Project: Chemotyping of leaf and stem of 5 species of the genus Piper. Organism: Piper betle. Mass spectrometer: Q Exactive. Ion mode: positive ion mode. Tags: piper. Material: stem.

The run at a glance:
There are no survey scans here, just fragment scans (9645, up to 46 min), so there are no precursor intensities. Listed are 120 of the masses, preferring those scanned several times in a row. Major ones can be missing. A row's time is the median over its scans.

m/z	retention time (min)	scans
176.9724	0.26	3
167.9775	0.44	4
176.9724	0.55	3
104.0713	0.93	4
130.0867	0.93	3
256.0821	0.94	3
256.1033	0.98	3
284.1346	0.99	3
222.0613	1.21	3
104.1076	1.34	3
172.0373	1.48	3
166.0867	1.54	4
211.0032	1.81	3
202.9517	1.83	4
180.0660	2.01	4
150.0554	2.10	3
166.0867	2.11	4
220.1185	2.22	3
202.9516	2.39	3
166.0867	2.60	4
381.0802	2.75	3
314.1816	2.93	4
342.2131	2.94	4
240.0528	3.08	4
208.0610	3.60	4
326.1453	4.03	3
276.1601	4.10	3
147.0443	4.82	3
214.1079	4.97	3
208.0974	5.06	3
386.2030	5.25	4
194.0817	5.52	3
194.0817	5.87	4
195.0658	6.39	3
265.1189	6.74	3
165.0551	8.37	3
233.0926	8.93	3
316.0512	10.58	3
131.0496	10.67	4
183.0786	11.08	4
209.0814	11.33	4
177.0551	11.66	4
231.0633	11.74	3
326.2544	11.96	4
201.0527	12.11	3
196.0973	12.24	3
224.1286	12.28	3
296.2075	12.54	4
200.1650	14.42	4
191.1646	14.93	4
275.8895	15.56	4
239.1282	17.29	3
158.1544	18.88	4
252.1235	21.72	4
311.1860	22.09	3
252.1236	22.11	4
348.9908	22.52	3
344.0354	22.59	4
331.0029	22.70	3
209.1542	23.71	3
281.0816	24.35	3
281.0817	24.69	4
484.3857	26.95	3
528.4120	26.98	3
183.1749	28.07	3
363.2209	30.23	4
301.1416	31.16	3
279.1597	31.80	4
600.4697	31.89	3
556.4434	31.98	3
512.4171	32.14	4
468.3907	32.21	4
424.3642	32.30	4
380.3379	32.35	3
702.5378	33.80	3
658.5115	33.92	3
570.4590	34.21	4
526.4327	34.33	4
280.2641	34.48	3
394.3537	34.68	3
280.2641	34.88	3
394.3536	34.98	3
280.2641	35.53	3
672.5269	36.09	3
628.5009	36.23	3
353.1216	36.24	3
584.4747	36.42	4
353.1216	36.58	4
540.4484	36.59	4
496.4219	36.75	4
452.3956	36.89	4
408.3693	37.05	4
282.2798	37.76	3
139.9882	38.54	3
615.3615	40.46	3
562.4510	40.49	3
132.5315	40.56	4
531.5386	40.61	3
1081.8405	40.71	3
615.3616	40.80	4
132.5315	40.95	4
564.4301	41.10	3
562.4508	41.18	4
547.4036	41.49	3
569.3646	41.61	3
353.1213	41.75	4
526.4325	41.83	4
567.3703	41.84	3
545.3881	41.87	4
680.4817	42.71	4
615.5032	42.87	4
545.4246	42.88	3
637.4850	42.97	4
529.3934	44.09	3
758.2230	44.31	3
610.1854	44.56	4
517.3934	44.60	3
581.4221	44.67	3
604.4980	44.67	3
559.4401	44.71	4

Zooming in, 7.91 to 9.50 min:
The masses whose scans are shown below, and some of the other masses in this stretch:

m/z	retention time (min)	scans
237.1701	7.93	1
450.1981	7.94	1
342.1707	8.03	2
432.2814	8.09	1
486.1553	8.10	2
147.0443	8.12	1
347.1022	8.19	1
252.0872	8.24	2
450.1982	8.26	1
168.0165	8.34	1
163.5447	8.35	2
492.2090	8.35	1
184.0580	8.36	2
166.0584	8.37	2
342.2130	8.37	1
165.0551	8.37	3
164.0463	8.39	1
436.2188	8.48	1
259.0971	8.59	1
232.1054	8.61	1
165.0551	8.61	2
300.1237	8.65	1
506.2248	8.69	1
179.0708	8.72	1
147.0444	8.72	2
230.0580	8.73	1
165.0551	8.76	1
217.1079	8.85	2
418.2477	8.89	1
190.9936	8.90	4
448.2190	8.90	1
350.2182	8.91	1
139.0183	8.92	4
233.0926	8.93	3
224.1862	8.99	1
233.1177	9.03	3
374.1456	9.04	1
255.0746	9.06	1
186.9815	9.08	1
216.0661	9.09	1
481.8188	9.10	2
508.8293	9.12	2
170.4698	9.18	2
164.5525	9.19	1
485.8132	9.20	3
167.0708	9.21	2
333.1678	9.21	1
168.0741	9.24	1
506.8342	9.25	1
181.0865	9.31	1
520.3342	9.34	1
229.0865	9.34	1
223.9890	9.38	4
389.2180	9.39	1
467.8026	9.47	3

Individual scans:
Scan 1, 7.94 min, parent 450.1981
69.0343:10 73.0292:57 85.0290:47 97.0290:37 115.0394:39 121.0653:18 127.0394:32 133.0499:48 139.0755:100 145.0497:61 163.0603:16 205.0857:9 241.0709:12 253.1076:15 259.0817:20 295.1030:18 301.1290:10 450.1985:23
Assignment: Ion C19H32NO11+, likely [M+NH4]+ of C19H28O11; structure open. (p = 0.98). Class: Organooxygen compounds.
Annotated peaks:
- m/z 450.1985 precursor
- m/z 301.1290 C14H21O7+
- m/z 295.1030 C11H19O9+
- m/z 259.0817 C11H15O7+
- m/z 253.1076 C13H17O5+
- m/z 241.0709 C11H13O6+
- m/z 205.0857 C12H13O3+
- m/z 163.0603 C6H11O5+
- m/z 145.0497 C6H9O4+
- m/z 139.0755 C8H11O2+
- m/z 133.0499 C5H9O4+
- m/z 127.0394 C6H7O3+
- m/z 121.0653 C8H9O+
- m/z 115.0394 C5H7O3+
- m/z 97.0290 C5H5O2+
- m/z 85.0290 C4H5O2+
- m/z 73.0292 C3H5O2+
- m/z 69.0343 C4H5O+
Ranked candidates for C19H28O11 [M+NH4]+:
- COc1cc(C)ccc1OC1OC(COC2OCC(O)C(O)C2O)C(O)C(O)C1O (in silico), p=15%
- not listed, p=85%

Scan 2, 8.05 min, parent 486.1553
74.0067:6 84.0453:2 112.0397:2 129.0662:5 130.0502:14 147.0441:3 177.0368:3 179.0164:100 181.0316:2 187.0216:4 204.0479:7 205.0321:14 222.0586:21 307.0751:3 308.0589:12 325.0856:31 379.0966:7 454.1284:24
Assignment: Ion C20H28N3O9S+, likely [M+H]+ of C20H27N3O9S; structure open. (p = 0.99). Class: Carboxylic acids and derivatives.
Annotated peaks:
- m/z 454.1284 C19H24N3O8S+ loss of CH4O
- m/z 379.0966 C17H19N2O6S+
- m/z 325.0856 C14H17N2O5S+
- m/z 308.0589 C14H14NO5S+
- m/z 222.0586 C11H12NO2S+
- m/z 205.0321 C11H9O2S+
- m/z 204.0479 C11H10NOS+
- m/z 179.0164 C9H7O2S+
- m/z 130.0502 C5H8NO3+
- m/z 129.0662 C5H9N2O2+
- m/z 74.0067 C2H4NS+

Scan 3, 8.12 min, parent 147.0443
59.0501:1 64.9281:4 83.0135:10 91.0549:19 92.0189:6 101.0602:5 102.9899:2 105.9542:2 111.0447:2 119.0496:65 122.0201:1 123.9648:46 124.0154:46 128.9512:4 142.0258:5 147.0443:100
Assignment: Ion formula C9H7O2+; adduct and structure open. (p = 1.00).
Annotated peaks:
- m/z 147.0443 precursor
- m/z 119.0496 C8H7O+ loss of CO
- m/z 91.0549 C7H7+ loss of C2O2
- m/z 83.0135 C4H3O2+ loss of C5H4

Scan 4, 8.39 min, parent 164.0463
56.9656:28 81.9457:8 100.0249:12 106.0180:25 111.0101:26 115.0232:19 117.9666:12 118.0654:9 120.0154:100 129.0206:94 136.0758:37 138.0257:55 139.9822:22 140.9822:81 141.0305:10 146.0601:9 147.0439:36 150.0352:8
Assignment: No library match. No confident formula.

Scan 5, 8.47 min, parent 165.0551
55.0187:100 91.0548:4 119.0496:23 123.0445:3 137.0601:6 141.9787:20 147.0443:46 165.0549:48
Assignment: Ion formula C9H9O3+; adduct and structure open. May be an in-source fragment. (p = 1.00).
Annotated peaks:
- m/z 165.0549 precursor
- m/z 147.0443 C9H7O2+ loss of H2O
- m/z 137.0601 C8H9O2+ loss of CO
- m/z 119.0496 C8H7O+ loss of CH2O2
- m/z 91.0548 C7H7+ loss of C2H2O3
- m/z 55.0187 C3H3O+

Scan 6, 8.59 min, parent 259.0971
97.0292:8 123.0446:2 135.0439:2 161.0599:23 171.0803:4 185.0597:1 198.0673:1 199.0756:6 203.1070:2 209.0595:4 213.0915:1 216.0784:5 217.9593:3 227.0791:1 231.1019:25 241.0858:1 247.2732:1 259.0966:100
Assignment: [M+H]+ of C15H14O4, probably Yangonin, COc1ccc(C=Cc2cc(OC)cc(=O)o2)cc1. (p = 0.83). Class: Kavalactones.
Annotated peaks:
- m/z 259.0966 precursor
- m/z 241.0858 C15H13O3+ loss of H2O
- m/z 231.1019 C14H15O3+ loss of CO
- m/z 216.0784 C13H12O3+•
- m/z 213.0915 C14H13O2+ loss of CH2O2
- m/z 209.0595 C14H9O2+
- m/z 203.1070 C13H15O2+ loss of C2O2
- m/z 199.0756 C13H11O2+ loss of C2H4O2
- m/z 171.0803 C12H11O+ loss of C3H4O3
- m/z 161.0599 C10H9O2+ loss of C5H6O2
- m/z 135.0439 C8H7O2+
- m/z 123.0446 C7H7O2+
- m/z 97.0292 C5H5O2+
Ranked candidates for C15H14O4 [M+H]+:
- Yangonin, COc1ccc(C=Cc2cc(OC)cc(=O)o2)cc1, p=83%
- not listed, p=17%

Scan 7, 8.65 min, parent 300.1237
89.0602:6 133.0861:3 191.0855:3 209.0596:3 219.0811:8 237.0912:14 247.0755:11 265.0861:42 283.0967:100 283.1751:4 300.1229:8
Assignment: Ion formula C17H18NO4+; adduct and structure open. (p = 1.00).
Annotated peaks:
- m/z 300.1229 precursor
- m/z 283.0967 C17H15O4+ loss of NH3
- m/z 265.0861 C17H13O3+ loss of H2O + NH3
- m/z 247.0755 C17H11O2+ loss of 2 H2O + NH3
- m/z 237.0912 C16H13O2+ loss of CH5NO2
- m/z 219.0811 C16H11O+

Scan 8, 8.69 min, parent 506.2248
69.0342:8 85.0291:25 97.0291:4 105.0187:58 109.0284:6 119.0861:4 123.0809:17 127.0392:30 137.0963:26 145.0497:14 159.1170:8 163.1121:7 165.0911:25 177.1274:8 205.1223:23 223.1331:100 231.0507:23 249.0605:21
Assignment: Ion C22H36NO12+, likely [M+NH4]+ of C22H32O12; structure open. (p = 0.98).
Annotated peaks:
- m/z 249.0605 C9H13O8+
- m/z 231.0507 C9H11O7+
- m/z 223.1331 C13H19O3+
- m/z 205.1223 C13H17O2+
- m/z 177.1274 C12H17O+
- m/z 165.0911 C10H13O2+
- m/z 163.1121 C11H15O+
- m/z 159.1170 C12H15+
- m/z 145.0497 C6H9O4+
- m/z 137.0963 C9H13O+
- m/z 127.0392 C6H7O3+
- m/z 123.0809 C8H11O+
- m/z 119.0861 C9H11+
- m/z 109.0284 C6H5O2+
- m/z 105.0187 C3H5O4+
- m/z 97.0291 C5H5O2+
- m/z 85.0291 C4H5O2+
- m/z 69.0342 C4H5O+

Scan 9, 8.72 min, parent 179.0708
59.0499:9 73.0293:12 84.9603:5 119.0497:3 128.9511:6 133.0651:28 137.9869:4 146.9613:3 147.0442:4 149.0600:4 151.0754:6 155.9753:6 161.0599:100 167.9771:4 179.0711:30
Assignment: Tentatively 4-Methoxycinnamic acid, COc1ccc(C=CC(=O)O)cc1 or a related isomer (C10H10O3, [M+H]+). (p = 0.54).
Annotated peaks:
- m/z 179.0711 precursor
- m/z 161.0599 C10H9O2+ loss of H2O
- m/z 151.0754 C9H11O2+ loss of CO
- m/z 147.0442 C9H7O2+ loss of CH4O
- m/z 133.0651 C9H9O+ loss of CH2O2
- m/z 73.0293 C3H5O2+
- m/z 59.0499 C3H7O+
Ranked candidates for C10H10O3 [M+H]+:
- 4-Methoxycinnamic acid, COc1ccc(C=CC(=O)O)cc1, p=16%
- 3-Methoxycinnamic acid, COc1cccc(C=CC(=O)O)c1, p=4%
- not listed, p=80%

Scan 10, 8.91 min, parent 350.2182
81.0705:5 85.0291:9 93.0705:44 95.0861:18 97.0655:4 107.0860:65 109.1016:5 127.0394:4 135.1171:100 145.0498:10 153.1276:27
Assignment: Ion C16H32NO7+, likely [M+NH4]+ of C16H28O7; structure open. (p = 0.99). Class: Prenol lipids.
Annotated peaks:
- m/z 153.1276 C10H17O+
- m/z 145.0498 C6H9O4+
- m/z 135.1171 C10H15+
- m/z 127.0394 C6H7O3+
- m/z 109.1016 C8H13+
- m/z 107.0860 C8H11+
- m/z 97.0655 C6H9O+
- m/z 95.0861 C7H11+
- m/z 93.0705 C7H9+
- m/z 85.0291 C4H5O2+
- m/z 81.0705 C6H9+
Ranked candidates for C16H28O7 [M+NH4]+:
- CC(C)C1(OC2OC(CO)C(O)C(O)C2O)CC=C(CO)CC1, p=5%
- CC(C)=CCC(O)C(C)=CCOC1OC(CO)C(O)C(O)C1O, p=5%
- not listed, p=90%

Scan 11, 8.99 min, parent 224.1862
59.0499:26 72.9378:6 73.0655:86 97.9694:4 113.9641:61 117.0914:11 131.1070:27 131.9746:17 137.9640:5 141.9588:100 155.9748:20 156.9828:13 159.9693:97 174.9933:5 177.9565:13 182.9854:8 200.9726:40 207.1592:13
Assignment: Ion C10H26NO4+, likely [M+NH4]+ of C10H22O4; structure open. Much of the strong signal is not assigned to this ion.

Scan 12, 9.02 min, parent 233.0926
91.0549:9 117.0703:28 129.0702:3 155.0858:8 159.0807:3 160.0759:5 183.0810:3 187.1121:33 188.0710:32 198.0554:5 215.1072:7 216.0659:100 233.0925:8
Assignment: Ion formula probably C12H13N2O3+. (p = 0.59).
Annotated peaks:
- m/z 233.0925 precursor
- m/z 216.0659 C12H10NO3+ loss of NH3
- m/z 198.0554 C12H8NO2+ loss of H2O + NH3
- m/z 188.0710 C11H10NO2+ loss of CH3NO
- m/z 160.0759 C10H10NO+ loss of C2H3NO2
- m/z 117.0703 C9H9+
- m/z 91.0549 C7H7+

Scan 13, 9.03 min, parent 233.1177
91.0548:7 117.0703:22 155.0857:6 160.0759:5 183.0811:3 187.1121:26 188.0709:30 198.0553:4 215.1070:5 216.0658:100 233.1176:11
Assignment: Ion formula C14H17O3+; adduct and structure open. Much of the strong signal is not assigned to this ion.

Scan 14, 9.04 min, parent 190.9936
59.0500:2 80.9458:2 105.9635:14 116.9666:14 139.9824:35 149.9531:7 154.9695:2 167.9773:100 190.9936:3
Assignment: Reads as inorganic or metal-containing ion. (p = 0.80)

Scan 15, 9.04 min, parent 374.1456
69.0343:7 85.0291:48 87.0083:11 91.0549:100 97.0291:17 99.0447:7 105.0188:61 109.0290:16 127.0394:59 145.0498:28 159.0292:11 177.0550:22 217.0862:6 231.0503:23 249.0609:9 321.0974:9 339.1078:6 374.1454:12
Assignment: Ion C16H24NO9+, likely [M+NH4]+ of C16H20O9; structure open. (p = 0.98). Class: Organooxygen compounds.
Annotated peaks:
- m/z 374.1454 precursor
- m/z 339.1078 C16H19O8+ loss of H2O + NH3
- m/z 321.0974 C16H17O7+ loss of 2 H2O + NH3
- m/z 249.0609 C9H13O8+
- m/z 231.0503 C9H11O7+
- m/z 217.0862 C13H13O3+
- m/z 177.0550 C10H9O3+
- m/z 159.0292 C6H7O5+
- m/z 145.0498 C6H9O4+
- m/z 127.0394 C6H7O3+
- m/z 109.0290 C6H5O2+
- m/z 105.0188 C3H5O4+
- m/z 99.0447 C5H7O2+
- m/z 97.0291 C5H5O2+
- m/z 91.0549 C7H7+
- m/z 87.0083 C3H3O3+
- m/z 85.0291 C4H5O2+
- m/z 69.0343 C4H5O+
Ranked candidates for C16H20O9 [M+NH4]+:
- O=C(O)CC(=O)OCC1OC(OCc2ccccc2)C(O)C(O)C1O, p=55%
- not listed, p=45%

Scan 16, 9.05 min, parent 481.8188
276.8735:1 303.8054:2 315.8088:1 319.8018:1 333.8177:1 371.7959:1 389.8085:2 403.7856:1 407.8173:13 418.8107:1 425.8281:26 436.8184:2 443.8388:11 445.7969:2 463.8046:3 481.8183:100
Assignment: Reads as inorganic or metal-containing ion. (p = 0.80)

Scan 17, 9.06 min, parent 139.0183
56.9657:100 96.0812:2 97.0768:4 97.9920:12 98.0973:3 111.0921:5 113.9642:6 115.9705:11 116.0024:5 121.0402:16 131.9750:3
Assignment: Reads as calcium adduct ion (CaC4H7N2O+). (p = 0.92)

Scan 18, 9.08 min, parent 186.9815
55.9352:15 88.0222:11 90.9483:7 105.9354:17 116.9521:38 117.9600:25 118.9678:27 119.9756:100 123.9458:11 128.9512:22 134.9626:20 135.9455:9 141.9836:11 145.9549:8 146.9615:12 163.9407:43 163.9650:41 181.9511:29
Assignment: Reads as inorganic or metal-containing ion. (p = 0.80)

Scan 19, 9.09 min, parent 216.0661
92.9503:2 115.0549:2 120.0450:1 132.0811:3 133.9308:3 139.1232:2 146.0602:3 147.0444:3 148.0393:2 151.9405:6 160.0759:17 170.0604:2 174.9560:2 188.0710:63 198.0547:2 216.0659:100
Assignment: Ion formula C12H10NO3+; adduct and structure open. (p = 1.00).
Annotated peaks:
- m/z 216.0659 precursor
- m/z 188.0710 C11H10NO2+ loss of CO
- m/z 160.0759 C10H10NO+ loss of C2O2
- m/z 147.0444 C9H7O2+ loss of C3H3NO
- m/z 146.0602 C9H8NO+ loss of C3H2O2
- m/z 132.0811 C9H10N+ loss of C3O3

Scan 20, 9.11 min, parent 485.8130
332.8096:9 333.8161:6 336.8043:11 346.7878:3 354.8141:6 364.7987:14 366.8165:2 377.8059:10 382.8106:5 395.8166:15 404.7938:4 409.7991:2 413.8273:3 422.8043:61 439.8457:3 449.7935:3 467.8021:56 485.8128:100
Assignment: Reads as inorganic or metal-containing ion. (p = 0.80)

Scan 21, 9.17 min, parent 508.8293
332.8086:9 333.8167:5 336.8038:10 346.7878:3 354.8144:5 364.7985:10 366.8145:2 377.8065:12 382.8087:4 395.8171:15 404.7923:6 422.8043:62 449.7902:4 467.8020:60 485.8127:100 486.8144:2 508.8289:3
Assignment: Reads as inorganic or metal-containing ion. (p = 0.80)

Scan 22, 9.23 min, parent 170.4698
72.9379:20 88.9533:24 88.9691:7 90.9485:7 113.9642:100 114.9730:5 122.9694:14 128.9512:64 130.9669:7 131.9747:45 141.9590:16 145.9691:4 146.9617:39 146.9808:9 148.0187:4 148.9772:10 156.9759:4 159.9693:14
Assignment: Reads as inorganic or metal-containing ion. (p = 0.80)

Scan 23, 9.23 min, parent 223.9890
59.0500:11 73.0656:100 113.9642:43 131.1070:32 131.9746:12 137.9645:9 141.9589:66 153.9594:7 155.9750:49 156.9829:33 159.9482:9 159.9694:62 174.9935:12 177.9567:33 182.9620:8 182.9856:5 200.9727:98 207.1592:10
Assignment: Reads as inorganic or metal-containing ion. (p = 0.80)

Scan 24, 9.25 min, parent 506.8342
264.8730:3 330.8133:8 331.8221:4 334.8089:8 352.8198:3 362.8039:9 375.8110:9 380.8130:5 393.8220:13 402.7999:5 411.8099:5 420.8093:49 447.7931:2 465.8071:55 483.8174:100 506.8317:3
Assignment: Reads as inorganic or metal-containing ion. (p = 0.80)

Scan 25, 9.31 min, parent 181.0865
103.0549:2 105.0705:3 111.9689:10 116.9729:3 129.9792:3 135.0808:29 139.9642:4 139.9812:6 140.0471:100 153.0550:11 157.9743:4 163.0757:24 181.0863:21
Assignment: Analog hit: 4-Allyl-2,6-dimethoxyphenol | C=CCc1cc(OC)c(O)c(OC)c1 | [M+H]+ | delta -14.0157 | -CH2. (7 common, 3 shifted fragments) Ion C10H13O3+, neutral C10H12O3. Probably one CH2 fewer (demethylated form or lower homolog); the site is not known. The link is tentative.
Annotated peaks:
- m/z 181.0863 precursor
- m/z 163.0757 C10H11O2+ loss of H2O
- m/z 153.0550 C8H9O3+ loss of C2H4
- m/z 140.0471 C7H8O3+•
- m/z 135.0808 C9H11O+ loss of CH2O2
- m/z 105.0705 C8H9+ loss of C2H4O3
- m/z 103.0549 C8H7+ loss of C2H6O3

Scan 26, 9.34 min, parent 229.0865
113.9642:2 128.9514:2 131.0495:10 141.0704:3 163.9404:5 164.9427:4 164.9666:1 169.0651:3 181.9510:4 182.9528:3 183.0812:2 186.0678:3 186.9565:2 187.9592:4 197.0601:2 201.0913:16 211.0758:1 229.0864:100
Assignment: [M+H]+ of C14H12O3; best candidate, uncertain: Desmethoxyyangonin, COc1cc(C=Cc2ccccc2)oc(=O)c1. (p = 0.57).
Annotated peaks:
- m/z 229.0864 precursor
- m/z 211.0758 C14H11O2+ loss of H2O
- m/z 201.0913 C13H13O2+ loss of CO
- m/z 197.0601 C13H9O2+ loss of CH4O
- m/z 186.0678 C12H10O2+•
- m/z 183.0812 C13H11O+ loss of CH2O2
- m/z 169.0651 C12H9O+ loss of C2H4O2
- m/z 141.0704 C11H9+ loss of C3H4O3
- m/z 131.0495 C9H7O+ loss of C5H6O2
Ranked candidates for C14H12O3 [M+H]+:
- Desmethoxyyangonin, COc1cc(C=Cc2ccccc2)oc(=O)c1, p=57%
- 4-(3-hydroxy-5-methoxyphenyl)benzaldehyde, COc1cc(O)cc(-c2ccc(C=O)cc2)c1, p=3%
- not listed, p=40%

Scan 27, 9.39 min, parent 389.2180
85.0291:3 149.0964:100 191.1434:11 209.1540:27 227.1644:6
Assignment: Ion C19H33O8+, likely [M+H]+ of C19H32O8; structure open. (p = 0.86).
Annotated peaks:
- m/z 227.1644 C13H23O3+
- m/z 209.1540 C13H21O2+
- m/z 191.1434 C13H19O+
- m/z 149.0964 C10H13O+

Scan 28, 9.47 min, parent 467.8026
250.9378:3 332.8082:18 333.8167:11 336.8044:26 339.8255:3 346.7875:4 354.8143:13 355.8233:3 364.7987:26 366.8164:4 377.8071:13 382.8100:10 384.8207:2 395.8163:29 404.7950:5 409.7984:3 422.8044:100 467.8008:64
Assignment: Reads as inorganic or metal-containing ion. (p = 0.80)

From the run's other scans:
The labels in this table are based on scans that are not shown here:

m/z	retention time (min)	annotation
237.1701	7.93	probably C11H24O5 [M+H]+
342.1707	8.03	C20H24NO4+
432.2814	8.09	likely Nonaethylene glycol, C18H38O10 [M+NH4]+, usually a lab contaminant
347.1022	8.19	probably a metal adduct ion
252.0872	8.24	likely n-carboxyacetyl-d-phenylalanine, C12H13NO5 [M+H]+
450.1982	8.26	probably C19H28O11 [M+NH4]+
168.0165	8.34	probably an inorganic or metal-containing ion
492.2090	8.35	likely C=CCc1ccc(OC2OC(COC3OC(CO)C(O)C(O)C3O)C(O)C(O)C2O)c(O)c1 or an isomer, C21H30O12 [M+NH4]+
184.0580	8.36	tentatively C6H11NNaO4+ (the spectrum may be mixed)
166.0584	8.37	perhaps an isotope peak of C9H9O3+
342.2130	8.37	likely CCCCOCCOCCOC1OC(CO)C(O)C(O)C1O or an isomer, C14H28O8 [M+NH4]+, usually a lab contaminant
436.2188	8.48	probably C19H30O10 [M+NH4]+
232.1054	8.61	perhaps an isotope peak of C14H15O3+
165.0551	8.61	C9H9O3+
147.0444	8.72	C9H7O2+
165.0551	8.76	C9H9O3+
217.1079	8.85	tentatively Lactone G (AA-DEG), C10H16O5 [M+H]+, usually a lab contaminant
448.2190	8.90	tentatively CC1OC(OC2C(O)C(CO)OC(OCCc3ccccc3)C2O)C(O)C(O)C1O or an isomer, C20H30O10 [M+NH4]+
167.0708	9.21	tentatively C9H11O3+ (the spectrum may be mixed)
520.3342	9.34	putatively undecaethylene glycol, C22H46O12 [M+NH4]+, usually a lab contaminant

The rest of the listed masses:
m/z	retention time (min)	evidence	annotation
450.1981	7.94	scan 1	probably C19H28O11 [M+NH4]+
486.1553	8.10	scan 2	probably C20H27N3O9S [M+H]+
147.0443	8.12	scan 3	C9H7O2+
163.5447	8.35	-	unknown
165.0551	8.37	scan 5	C9H9O3+
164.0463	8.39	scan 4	unknown
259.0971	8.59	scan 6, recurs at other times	likely Yangonin, C15H14O4 [M+H]+ (perhaps background, or a peak's tail)
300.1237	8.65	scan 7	C17H18NO4+
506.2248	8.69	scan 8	probably C22H32O12 [M+NH4]+
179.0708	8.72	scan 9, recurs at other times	tentatively 4-Methoxycinnamic acid or an isomer, C10H10O3 [M+H]+ (perhaps background, or a peak's tail)
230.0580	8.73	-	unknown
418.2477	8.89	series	probably a PEG-type polymer or detergent, one of a series with steps of C2H4O
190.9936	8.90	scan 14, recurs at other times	probably an inorganic or metal-containing ion (perhaps background, or a peak's tail)
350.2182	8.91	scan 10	probably C16H28O7 [M+NH4]+
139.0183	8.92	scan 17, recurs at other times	probably a calcium adduct ion (perhaps background, or a peak's tail)
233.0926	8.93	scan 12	tentatively C12H13N2O3+
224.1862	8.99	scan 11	probably C10H22O4 [M+NH4]+ (the spectrum may be mixed)
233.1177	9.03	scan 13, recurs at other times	probably C14H17O3+ (the spectrum may be mixed) (perhaps background, or a peak's tail)
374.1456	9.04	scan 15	probably C16H20O9 [M+NH4]+
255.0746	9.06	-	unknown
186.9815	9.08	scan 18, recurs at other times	probably an inorganic or metal-containing ion (perhaps background, or a peak's tail)
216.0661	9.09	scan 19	C12H10NO3+
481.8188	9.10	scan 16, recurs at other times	probably an inorganic or metal-containing ion (perhaps background, or a peak's tail)
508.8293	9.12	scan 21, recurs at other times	probably an inorganic or metal-containing ion (perhaps background, or a peak's tail)
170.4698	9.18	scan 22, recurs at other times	probably an inorganic or metal-containing ion (perhaps background, or a peak's tail)
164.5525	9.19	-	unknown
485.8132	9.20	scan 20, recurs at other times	probably an inorganic or metal-containing ion (perhaps background, or a peak's tail)
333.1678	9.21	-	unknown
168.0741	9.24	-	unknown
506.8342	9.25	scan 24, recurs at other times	probably an inorganic or metal-containing ion (perhaps background, or a peak's tail)
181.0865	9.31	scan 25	probably C10H12O3 [M+H]+
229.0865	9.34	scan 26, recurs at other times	tentatively Desmethoxyyangonin, C14H12O3 [M+H]+ (perhaps background, or a peak's tail)
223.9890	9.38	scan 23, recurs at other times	probably an inorganic or metal-containing ion (perhaps background, or a peak's tail)
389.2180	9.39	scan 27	probably C19H32O8 [M+H]+
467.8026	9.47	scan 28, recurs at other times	probably an inorganic or metal-containing ion (perhaps background, or a peak's tail)